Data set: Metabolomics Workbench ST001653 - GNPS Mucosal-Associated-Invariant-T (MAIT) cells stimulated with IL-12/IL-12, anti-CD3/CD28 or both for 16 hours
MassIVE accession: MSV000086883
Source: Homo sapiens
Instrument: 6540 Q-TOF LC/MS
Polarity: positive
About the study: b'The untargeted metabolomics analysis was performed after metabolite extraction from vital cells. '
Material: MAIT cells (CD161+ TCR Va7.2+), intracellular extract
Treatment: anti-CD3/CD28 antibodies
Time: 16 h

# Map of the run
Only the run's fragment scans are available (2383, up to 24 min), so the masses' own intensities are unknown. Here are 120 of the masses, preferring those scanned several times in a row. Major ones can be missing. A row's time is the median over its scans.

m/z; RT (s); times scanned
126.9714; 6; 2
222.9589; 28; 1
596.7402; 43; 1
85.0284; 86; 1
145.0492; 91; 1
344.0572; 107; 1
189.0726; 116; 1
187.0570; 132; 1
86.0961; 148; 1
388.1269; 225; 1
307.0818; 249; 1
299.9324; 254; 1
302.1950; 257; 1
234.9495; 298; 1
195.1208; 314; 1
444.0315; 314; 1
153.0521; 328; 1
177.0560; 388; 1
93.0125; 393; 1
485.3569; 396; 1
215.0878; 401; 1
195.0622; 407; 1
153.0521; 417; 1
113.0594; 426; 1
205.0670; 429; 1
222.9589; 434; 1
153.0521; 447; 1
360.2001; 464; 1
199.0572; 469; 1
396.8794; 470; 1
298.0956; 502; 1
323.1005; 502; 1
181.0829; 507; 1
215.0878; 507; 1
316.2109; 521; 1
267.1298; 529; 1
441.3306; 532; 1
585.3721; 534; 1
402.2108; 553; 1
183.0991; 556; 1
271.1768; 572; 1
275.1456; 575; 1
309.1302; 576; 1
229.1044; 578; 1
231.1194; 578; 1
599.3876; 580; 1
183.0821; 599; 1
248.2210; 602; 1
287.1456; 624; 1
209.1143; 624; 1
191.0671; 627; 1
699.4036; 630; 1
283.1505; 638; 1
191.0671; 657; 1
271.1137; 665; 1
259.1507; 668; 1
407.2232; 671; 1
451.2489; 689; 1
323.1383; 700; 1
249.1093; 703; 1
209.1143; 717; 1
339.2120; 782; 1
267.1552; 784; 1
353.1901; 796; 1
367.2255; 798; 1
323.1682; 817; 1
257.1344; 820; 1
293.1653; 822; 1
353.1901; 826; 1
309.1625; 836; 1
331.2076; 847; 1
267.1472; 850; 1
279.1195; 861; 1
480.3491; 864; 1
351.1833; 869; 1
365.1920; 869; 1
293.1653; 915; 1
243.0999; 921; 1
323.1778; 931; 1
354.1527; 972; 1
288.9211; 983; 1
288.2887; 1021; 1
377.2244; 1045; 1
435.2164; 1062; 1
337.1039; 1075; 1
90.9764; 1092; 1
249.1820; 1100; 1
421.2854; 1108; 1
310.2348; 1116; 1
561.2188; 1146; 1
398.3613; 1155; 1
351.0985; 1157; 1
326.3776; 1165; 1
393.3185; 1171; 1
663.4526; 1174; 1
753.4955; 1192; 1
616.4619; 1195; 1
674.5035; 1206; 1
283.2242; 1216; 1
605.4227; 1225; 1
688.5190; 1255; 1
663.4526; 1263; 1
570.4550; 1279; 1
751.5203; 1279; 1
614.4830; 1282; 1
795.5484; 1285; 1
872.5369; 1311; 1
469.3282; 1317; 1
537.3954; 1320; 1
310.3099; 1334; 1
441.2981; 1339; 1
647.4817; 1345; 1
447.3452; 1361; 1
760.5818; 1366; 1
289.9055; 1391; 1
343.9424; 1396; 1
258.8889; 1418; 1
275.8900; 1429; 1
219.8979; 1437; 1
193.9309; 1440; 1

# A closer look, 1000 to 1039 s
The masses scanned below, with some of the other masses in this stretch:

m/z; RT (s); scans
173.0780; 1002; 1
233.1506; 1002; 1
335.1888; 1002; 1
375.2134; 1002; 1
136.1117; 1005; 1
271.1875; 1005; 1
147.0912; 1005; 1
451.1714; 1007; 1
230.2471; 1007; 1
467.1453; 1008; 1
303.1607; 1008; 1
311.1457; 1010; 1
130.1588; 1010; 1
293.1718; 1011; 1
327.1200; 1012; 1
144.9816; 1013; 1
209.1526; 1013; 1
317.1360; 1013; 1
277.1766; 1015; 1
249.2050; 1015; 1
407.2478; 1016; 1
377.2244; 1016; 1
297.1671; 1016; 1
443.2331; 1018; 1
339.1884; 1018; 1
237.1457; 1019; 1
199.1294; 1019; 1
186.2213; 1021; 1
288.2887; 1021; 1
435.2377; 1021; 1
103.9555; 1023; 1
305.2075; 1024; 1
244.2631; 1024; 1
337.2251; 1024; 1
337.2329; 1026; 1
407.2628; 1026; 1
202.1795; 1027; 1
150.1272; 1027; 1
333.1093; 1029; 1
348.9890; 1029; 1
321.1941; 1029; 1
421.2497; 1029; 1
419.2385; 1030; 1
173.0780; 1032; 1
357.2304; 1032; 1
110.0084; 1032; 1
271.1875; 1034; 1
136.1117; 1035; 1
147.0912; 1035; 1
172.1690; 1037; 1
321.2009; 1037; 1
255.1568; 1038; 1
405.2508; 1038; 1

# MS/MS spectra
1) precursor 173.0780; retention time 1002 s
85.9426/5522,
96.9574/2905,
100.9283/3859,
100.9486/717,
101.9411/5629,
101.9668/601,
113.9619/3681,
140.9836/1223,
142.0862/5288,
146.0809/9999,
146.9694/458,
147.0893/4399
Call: No confident formula. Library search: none.

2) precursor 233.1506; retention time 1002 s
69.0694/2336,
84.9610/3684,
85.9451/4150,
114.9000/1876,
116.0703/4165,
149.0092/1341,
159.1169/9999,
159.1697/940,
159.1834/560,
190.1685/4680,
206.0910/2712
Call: No confident formula. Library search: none.

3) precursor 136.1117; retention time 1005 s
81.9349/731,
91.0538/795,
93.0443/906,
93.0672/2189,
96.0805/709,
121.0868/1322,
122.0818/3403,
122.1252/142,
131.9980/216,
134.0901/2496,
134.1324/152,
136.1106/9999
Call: The ion is C9H14N+.

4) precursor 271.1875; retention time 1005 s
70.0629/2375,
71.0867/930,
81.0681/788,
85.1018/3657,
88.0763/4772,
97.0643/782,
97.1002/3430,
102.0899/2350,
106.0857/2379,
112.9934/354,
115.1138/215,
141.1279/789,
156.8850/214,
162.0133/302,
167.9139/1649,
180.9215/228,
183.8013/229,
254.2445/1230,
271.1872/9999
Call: No confident formula. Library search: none.

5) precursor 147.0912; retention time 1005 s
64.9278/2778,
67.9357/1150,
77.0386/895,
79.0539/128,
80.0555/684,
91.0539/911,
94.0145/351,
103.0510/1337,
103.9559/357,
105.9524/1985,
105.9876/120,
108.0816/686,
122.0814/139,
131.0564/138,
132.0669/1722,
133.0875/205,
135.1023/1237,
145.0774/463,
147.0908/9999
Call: Best ion formula, uncertain: C9H11N2+.

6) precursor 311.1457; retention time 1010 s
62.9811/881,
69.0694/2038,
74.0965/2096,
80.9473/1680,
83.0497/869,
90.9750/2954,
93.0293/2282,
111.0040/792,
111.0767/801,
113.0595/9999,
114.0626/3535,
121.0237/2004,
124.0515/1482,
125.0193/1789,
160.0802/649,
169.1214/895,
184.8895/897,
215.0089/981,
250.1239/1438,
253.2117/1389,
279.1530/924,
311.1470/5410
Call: No confident formula. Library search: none.

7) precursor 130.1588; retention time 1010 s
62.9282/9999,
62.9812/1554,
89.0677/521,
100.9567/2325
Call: The ion is C8H20N+. Some main peaks are unassigned, so the spectrum may be mixed.

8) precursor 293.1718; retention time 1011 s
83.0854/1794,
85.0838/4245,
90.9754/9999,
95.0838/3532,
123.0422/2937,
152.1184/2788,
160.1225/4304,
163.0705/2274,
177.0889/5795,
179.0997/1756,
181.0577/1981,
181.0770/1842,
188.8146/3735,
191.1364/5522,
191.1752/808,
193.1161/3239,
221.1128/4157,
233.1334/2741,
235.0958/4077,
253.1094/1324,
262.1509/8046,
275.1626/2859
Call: Best ion formula, uncertain: C15H26NaO4+. Some main peaks are unassigned, so the spectrum may be mixed.

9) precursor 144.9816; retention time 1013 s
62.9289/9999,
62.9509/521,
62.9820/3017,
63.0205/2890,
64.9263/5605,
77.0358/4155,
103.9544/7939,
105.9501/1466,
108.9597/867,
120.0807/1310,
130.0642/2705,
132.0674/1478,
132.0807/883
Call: Likely inorganic or metal-containing ion. Estimated probability 0.80.

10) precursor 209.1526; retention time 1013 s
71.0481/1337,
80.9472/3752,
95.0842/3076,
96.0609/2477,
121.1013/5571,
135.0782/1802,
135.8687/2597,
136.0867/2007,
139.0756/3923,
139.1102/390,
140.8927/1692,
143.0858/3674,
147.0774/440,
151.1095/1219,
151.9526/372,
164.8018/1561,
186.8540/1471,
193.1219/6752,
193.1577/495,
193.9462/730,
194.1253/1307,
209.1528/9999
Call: Best ion formula, uncertain: C13H21O2+. A better scan would help confirm this. Estimated probability 0.79.
Annotated peaks: 71.0481 C4H7O+; 95.0842 C7H11+; 121.1013 C9H13+ (C4H8O2 lost); 139.0756 C8H11O2+ (C5H10 lost); 143.0858 C11H11+; 193.1219 C12H17O2+ (CH4 lost); 209.1528 precursor

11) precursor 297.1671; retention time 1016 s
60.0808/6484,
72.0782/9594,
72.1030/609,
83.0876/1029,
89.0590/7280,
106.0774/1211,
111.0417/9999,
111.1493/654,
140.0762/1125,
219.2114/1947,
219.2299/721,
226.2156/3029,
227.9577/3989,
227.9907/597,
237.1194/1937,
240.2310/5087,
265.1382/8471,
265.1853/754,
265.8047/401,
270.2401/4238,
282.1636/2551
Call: No confident formula. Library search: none.

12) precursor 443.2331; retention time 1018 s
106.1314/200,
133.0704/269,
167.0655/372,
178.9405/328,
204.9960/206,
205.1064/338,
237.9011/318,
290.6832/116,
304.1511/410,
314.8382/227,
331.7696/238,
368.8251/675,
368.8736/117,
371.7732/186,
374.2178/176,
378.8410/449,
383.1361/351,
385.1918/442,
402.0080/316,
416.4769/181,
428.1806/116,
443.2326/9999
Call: Best ion formula, uncertain: C28H31N2O3+. A better scan would help confirm this.

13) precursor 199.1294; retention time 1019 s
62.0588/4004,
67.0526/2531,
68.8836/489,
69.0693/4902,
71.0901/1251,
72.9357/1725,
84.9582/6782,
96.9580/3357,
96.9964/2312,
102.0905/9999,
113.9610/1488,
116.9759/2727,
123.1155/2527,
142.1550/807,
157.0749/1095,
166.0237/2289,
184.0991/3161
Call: No confident formula. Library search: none.

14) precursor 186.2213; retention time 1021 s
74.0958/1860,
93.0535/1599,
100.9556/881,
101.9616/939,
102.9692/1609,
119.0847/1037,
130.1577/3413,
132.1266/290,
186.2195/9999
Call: The ion is C12H28N+.

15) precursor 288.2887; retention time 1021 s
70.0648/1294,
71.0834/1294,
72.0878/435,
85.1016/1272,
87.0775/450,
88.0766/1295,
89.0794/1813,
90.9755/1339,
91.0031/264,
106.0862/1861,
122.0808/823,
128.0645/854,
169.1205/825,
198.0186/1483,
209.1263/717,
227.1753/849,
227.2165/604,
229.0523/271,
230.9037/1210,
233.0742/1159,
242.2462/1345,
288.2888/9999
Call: The ion is C17H38NO2+.

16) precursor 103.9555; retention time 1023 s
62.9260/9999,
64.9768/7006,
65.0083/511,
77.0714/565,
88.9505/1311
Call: Likely inorganic or metal-containing ion. Estimated probability 0.65.

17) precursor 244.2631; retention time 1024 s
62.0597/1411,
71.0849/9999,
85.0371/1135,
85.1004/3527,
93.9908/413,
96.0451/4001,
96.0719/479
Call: C15H34NO+; most likely C15H33NO as [M+H]+. No structure assigned. Estimated probability 0.87.
Annotated peaks: 62.0597 C2H8NO+; 71.0849 C5H11+; 85.1004 C6H13+
Possible structures for C15H33NO [M+H]+ (probability): laurixamine, CCCCCCCCCCCCOCCCN 0.21; 2-(ethylamino)tridecan-1-ol, CCCCCCCCCCCC(CO)NCC 0.03; something else 0.76

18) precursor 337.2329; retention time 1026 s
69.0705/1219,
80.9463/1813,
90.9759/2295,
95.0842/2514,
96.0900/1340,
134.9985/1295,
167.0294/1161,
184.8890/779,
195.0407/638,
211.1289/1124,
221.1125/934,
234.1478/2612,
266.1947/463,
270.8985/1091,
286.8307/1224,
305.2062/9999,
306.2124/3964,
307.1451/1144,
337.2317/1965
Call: Best ion formula, uncertain: C18H34NaO4+. A better scan would help confirm this.

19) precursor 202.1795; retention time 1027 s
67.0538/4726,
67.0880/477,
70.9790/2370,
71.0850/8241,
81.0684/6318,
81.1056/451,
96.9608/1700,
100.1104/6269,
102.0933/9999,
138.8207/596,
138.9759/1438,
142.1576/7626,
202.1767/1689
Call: C11H24NO2+; most likely C11H23NO2 as [M+H]+. No structure assigned.

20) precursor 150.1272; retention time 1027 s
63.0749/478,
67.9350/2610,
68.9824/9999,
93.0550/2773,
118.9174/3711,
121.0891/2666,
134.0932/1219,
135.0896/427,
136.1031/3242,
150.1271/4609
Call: Best ion formula, uncertain: C10H16N+. Some main peaks are unassigned, so the spectrum may be mixed.

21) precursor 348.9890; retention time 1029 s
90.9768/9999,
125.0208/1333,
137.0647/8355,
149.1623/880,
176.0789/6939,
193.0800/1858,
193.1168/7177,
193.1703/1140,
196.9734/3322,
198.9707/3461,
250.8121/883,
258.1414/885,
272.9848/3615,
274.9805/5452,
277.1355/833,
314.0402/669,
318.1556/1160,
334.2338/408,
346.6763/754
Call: Best ion formula, uncertain: C9H18Cl3NaO4P+. Another ion of the same compound would help confirm this.

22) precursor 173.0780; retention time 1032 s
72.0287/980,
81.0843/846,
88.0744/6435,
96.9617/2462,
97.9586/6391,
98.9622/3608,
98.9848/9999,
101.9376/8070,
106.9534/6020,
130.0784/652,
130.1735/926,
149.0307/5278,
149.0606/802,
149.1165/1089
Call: No confident formula. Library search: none.

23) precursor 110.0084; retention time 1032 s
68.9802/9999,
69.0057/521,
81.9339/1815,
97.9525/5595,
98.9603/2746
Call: Likely inorganic or metal-containing ion. Estimated probability 0.65.

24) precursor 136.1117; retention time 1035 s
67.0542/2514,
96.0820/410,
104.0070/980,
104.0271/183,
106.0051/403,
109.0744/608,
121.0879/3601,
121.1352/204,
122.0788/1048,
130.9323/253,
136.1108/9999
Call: The ion is C9H14N+. A better scan would help confirm this. Estimated probability 0.98.
Annotated peaks: 67.0542 C5H7+ (C4H7N lost); 121.0879 C8H11N+•; 136.1108 precursor

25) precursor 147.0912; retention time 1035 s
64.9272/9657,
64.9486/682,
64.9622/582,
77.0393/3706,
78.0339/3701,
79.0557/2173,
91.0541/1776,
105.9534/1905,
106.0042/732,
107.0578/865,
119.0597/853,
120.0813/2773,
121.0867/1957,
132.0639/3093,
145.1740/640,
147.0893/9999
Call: No confident formula. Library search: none.

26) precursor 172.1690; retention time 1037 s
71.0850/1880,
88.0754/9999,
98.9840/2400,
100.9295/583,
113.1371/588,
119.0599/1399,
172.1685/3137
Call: C10H22NO+; most likely C10H21NO as [M+H]+. No structure assigned. Estimated probability 0.93.
Annotated peaks: 71.0850 C5H11+; 88.0754 C4H10NO+ (C6H12 lost); 172.1685 precursor
Possible structures for C10H21NO [M+H]+ (probability): Decanamide, CCCCCCCCCC(N)=O 0.35; something else 0.65

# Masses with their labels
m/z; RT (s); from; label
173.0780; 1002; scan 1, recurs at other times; not assigned (perhaps background, or a peak's tail)
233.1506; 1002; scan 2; not assigned
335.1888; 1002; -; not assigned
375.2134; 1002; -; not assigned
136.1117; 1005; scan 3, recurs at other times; probably C9H14N+ (perhaps background, or a peak's tail)
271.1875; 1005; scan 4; not assigned
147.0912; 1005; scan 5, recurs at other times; tentatively C9H11N2+ (perhaps background, or a peak's tail)
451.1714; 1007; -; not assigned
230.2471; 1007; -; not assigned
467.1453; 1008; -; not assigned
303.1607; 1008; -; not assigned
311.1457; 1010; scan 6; not assigned
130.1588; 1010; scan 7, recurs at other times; probably C8H20N+ (the spectrum may be mixed) (perhaps background, or a peak's tail)
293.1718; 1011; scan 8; tentatively C15H26NaO4+ (the spectrum may be mixed)
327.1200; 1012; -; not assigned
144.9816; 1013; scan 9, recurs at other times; probably an inorganic or metal-containing ion (perhaps background, or a peak's tail)
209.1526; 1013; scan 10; tentatively C13H21O2+
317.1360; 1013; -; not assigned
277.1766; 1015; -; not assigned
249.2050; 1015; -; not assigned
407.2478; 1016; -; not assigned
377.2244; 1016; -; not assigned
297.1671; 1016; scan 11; not assigned
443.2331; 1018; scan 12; tentatively C28H31N2O3+
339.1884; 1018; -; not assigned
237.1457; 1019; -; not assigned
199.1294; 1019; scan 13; not assigned
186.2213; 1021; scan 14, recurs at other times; probably C12H28N+ (perhaps background, or a peak's tail)
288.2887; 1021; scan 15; probably C17H38NO2+
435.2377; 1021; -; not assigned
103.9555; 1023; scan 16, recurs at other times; probably an inorganic or metal-containing ion (perhaps background, or a peak's tail)
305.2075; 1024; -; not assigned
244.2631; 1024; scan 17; probably C15H33NO [M+H]+
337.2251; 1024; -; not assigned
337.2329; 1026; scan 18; tentatively C18H34NaO4+
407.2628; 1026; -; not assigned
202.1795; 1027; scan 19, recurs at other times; probably C11H23NO2 [M+H]+ (perhaps background, or a peak's tail)
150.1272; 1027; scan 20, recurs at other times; tentatively C10H16N+ (the spectrum may be mixed) (perhaps background, or a peak's tail)
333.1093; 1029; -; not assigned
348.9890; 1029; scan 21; tentatively C9H18Cl3NaO4P+
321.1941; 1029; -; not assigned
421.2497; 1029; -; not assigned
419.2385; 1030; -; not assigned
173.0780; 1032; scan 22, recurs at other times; not assigned (perhaps background, or a peak's tail)
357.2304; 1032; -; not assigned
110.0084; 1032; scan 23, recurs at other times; probably an inorganic or metal-containing ion (perhaps background, or a peak's tail)
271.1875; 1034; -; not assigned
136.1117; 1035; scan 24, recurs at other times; probably C9H14N+ (perhaps background, or a peak's tail)
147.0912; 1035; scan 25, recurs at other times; not assigned (perhaps background, or a peak's tail)
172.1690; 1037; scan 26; probably C10H21NO [M+H]+
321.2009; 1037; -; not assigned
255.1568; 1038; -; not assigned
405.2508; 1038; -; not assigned